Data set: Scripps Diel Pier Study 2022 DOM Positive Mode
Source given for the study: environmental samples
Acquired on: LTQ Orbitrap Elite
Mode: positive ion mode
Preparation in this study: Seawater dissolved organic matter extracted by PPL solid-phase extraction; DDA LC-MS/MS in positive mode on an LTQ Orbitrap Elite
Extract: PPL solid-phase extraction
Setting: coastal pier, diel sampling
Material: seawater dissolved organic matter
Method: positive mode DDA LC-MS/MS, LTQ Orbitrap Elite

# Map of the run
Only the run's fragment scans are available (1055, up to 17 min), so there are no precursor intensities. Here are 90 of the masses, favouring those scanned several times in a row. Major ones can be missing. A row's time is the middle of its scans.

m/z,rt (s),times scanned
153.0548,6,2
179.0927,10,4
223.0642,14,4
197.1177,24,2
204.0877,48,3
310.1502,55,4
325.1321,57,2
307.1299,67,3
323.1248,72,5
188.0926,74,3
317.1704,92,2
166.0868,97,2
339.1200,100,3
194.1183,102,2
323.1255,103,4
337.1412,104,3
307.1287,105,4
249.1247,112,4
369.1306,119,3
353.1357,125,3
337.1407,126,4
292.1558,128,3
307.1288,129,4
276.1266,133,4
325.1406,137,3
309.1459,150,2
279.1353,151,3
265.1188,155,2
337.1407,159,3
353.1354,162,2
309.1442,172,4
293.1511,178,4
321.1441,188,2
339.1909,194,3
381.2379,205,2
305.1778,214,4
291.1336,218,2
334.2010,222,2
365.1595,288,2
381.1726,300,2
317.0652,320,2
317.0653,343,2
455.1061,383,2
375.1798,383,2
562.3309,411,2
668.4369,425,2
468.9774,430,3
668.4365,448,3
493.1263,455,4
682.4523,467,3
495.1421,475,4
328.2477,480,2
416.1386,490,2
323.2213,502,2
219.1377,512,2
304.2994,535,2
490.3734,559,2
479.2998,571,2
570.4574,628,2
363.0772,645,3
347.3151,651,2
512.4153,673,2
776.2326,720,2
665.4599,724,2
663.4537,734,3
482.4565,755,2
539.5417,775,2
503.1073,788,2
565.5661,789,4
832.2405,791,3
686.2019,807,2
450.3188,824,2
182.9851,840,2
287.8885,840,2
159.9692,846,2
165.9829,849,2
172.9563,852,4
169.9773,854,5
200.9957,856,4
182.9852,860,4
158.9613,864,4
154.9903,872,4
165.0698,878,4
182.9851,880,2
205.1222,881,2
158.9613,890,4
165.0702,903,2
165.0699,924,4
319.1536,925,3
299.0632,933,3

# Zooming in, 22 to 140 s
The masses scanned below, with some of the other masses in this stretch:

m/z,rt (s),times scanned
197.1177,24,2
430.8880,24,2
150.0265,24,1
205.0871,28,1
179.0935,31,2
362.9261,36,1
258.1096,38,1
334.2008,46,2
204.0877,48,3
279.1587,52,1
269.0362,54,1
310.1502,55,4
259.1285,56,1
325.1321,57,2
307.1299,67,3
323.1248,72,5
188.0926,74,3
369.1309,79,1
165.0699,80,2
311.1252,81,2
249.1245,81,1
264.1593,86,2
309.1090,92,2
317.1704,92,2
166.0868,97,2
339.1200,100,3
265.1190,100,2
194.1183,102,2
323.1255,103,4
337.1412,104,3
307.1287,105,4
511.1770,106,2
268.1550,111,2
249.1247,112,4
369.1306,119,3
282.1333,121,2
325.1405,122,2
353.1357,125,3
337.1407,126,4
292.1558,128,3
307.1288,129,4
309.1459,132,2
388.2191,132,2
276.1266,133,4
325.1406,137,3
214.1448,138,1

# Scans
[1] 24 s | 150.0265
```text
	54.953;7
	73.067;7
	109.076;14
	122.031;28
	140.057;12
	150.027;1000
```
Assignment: Neutral losses: CO to 122.031. Formula: undetermined. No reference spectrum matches.

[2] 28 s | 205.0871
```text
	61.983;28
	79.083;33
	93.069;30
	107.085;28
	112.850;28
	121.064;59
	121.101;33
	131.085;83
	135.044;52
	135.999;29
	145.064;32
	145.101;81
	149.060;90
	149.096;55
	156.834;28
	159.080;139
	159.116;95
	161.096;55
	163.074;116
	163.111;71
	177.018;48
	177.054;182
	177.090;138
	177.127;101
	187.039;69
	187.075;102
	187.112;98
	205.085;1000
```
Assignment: Neutral losses: H2O to 187.075, CO2 to 161.096, CH2O2 to 159.080, C2H2O3 to 131.085. By mass alone: 149.096 C10H13O+, 145.101 C11H13+, 131.085 C10H11+, 121.064 C8H9O+, 107.085 C8H11+, 93.069 C7H9+. Formula: undetermined. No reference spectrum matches.

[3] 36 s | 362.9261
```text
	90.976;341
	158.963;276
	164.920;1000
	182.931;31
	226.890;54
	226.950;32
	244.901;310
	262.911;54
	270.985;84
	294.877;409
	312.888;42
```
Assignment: Likely salt cluster ion. (p = 0.80)

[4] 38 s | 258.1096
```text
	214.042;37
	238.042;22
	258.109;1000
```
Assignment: Tentative composition C8H21NO6P+. A better scan would help confirm this.

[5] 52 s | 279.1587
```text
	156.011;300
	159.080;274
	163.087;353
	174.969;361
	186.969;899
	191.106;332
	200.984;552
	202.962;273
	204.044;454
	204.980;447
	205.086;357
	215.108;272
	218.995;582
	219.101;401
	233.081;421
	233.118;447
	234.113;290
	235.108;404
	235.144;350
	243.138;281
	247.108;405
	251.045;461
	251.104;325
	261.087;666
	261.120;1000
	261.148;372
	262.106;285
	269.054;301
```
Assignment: Tentative composition C16H23O4+.

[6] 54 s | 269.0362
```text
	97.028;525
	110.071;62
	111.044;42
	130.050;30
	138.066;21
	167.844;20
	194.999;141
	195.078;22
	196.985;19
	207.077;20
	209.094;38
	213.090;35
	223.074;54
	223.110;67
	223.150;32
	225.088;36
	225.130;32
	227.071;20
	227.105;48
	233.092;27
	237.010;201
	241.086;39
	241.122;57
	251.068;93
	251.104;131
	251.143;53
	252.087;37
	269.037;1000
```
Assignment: Neutral losses: CH4O to 237.010. By mass alone: 130.050 C5H8NO3+. Ranked ion formulas (unconfirmed): C16H10ClO2+, score 0.11. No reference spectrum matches.

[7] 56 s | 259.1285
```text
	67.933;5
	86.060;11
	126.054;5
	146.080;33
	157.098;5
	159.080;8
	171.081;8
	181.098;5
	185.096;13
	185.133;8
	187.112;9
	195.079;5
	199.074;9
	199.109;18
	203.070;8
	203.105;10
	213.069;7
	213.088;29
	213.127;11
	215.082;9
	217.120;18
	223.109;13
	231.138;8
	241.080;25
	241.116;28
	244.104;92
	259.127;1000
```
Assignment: Ion C11H19N2O5+, likely [M+H]+ of C11H18N2O5; structure open. (p = 0.92). Likely class: Carboxylic acids and derivatives. A better scan would help confirm this.
Ranked candidates for C11H18N2O5 [M+H]+:
  aplysiapalythine C, CN=C1CC(O)(CO)CC(NCC(=O)O)=C1OC 0.35
  not listed 0.65
Assigned peaks:
  259.127 = precursor
  244.104 = C10H16N2O5+•
  241.116 = C11H17N2O4+
  146.080 = C6H12NO3+
  126.054 = C6H8NO2+
  86.060 = C4H8NO+

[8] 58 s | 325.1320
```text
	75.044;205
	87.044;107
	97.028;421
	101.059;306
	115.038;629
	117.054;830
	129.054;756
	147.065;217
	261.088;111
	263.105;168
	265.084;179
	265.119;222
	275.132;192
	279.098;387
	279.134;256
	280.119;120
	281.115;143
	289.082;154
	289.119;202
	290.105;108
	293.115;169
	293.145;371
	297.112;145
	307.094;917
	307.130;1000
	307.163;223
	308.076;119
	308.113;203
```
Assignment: By mass alone: 147.065 C6H11O4+, 129.054 C6H9O3+, 117.054 C5H9O3+, 115.038 C5H7O3+, 101.059 C5H9O2+, 97.028 C5H5O2+, 87.044 C4H7O2+, 75.044 C3H7O2+. Formula: undetermined. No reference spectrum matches.

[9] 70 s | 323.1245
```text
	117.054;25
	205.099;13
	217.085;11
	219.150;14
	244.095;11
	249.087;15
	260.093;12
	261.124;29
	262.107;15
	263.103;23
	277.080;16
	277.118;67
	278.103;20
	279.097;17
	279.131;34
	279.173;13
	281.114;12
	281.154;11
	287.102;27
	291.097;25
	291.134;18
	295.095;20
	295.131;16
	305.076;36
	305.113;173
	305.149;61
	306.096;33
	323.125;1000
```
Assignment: Neutral losses: NH3 to 306.096, H2O to 305.113, 2 H2O to 287.102, CH2O2 to 277.118. By mass alone: 117.054 C5H9O3+. Formula: undetermined. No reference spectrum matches.

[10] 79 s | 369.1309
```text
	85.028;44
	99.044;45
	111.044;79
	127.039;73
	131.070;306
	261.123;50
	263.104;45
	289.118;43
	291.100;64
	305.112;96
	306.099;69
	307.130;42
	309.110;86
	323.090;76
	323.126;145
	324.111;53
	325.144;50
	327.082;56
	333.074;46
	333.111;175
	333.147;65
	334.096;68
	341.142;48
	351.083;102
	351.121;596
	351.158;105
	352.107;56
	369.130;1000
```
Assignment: By mass alone: 131.070 C6H11O3+, 111.044 C6H7O2+, 99.044 C5H7O2+, 85.028 C4H5O2+. Formula: undetermined. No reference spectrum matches.

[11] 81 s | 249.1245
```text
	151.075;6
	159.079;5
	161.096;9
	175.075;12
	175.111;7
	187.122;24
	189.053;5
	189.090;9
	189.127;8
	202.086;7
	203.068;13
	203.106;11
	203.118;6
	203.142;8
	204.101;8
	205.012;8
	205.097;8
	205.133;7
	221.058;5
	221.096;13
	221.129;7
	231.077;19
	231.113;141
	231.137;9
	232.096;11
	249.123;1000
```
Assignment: Neutral losses: H2O to 231.113. Ranked ion formulas (unconfirmed): C11H22O4P+, score 0.10. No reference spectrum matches.

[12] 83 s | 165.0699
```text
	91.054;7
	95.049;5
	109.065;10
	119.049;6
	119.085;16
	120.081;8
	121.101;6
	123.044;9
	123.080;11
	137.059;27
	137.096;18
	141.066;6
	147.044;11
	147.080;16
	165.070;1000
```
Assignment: Formula: undetermined. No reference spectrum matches.

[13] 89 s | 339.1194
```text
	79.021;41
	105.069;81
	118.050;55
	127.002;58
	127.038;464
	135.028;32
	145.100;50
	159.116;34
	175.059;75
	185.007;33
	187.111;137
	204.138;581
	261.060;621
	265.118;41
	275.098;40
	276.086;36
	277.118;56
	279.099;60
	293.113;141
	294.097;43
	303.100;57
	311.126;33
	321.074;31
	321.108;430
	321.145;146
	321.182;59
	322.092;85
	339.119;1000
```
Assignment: Tentative composition C15H19N2O7+. A better scan would help confirm this.

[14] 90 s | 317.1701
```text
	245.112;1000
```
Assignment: Ion C14H25N2O6+, likely [M+H]+ of C14H24N2O6; structure open. (p = 0.72).
Assigned peaks:
  245.112 = C10H17N2O5+

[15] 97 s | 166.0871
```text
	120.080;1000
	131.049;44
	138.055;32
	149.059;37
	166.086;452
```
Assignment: Neutral losses: CH2O2 to 120.080. By mass alone: 120.080 C8H10N+. Formula: undetermined. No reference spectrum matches.

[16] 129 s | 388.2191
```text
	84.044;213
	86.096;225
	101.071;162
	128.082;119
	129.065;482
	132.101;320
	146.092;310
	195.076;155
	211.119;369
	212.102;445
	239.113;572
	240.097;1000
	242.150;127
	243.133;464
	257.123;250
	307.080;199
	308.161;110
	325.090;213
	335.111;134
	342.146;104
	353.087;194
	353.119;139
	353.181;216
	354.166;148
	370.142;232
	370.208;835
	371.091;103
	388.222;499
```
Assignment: Ion C16H30N5O6+, likely [M+H]+ of C16H29N5O6; structure open. (p = 0.96).
Ranked candidates for C16H29N5O6 [M+H]+:
  Gln-Gln-Leu, CC(C)CC(NC(=O)C(CCC(N)=O)NC(=O)C(N)CCC(N)=O)C(=O)O 0.28
  Gln-Gln-Ile, CCC(C)C(NC(=O)C(CCC(N)=O)NC(=O)C(N)CCC(N)=O)C(=O)O 0.15
  not listed 0.57
Assigned peaks:
  353.181 = C16H25N4O5+
  257.123 = C10H17N4O4+
  243.133 = C11H19N2O4+
  242.150 = C11H20N3O3+
  240.097 = C10H14N3O4+
  239.113 = C10H15N4O3+
  212.102 = C9H14N3O3+
  211.119 = C9H15N4O2+
  195.076 = C9H11N2O3+
  146.092 = C5H12N3O2+
  132.101 = C6H14NO2+
  129.065 = C5H9N2O2+
  128.082 = C5H10N3O+
  101.071 = C4H9N2O+
  86.096 = C5H12N+
  84.044 = C4H6NO+

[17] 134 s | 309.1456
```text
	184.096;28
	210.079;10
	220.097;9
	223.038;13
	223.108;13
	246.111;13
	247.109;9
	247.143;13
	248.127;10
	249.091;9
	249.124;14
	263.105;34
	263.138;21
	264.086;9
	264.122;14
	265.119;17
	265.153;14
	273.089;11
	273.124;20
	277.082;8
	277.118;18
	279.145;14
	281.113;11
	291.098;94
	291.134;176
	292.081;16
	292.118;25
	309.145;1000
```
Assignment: Composition C15H21N2O5+; not identified further.

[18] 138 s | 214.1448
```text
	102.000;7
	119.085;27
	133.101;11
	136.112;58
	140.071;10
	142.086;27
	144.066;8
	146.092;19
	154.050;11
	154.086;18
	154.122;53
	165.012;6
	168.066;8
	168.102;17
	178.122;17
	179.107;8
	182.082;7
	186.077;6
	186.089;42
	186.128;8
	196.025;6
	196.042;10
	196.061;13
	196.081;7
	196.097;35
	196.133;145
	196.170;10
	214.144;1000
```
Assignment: Neutral losses: H2O to 196.133, 2 H2O to 178.122, C2H6O to 168.102. By mass alone: 168.102 C9H14NO2+, 154.122 C9H16NO+, 154.086 C8H12NO2+, 142.086 C7H12NO2+, 136.112 C9H14N+. Formula: undetermined. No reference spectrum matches.

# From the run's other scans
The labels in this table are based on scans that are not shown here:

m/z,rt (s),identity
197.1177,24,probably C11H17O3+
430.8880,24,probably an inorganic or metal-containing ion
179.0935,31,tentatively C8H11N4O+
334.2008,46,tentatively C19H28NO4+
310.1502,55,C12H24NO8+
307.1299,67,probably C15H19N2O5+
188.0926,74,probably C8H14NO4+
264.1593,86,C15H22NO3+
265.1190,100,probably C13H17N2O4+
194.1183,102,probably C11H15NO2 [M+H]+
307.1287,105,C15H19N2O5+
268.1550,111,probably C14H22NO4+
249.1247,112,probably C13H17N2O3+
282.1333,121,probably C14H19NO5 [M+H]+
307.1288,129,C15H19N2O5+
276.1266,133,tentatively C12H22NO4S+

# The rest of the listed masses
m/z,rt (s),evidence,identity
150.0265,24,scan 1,unknown
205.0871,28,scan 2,unknown
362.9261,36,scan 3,probably a salt cluster ion
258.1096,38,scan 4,tentatively C8H21NO6P+
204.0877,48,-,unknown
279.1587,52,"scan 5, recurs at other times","tentatively C16H23O4+ (perhaps background, or a peak's tail)"
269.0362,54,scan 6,unknown
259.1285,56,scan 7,probably C11H18N2O5 [M+H]+
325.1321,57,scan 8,unknown
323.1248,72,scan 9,unknown
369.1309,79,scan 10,unknown
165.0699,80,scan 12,unknown
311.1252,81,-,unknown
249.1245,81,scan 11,unknown
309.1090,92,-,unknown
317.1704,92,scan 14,probably C14H24N2O6 [M+H]+
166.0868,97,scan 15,unknown
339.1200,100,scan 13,tentatively C15H19N2O7+
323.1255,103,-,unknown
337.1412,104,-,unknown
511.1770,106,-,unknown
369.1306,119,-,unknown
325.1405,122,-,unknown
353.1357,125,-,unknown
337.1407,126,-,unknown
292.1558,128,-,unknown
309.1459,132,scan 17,probably C15H21N2O5+
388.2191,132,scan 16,probably C16H29N5O6 [M+H]+
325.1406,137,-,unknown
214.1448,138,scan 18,unknown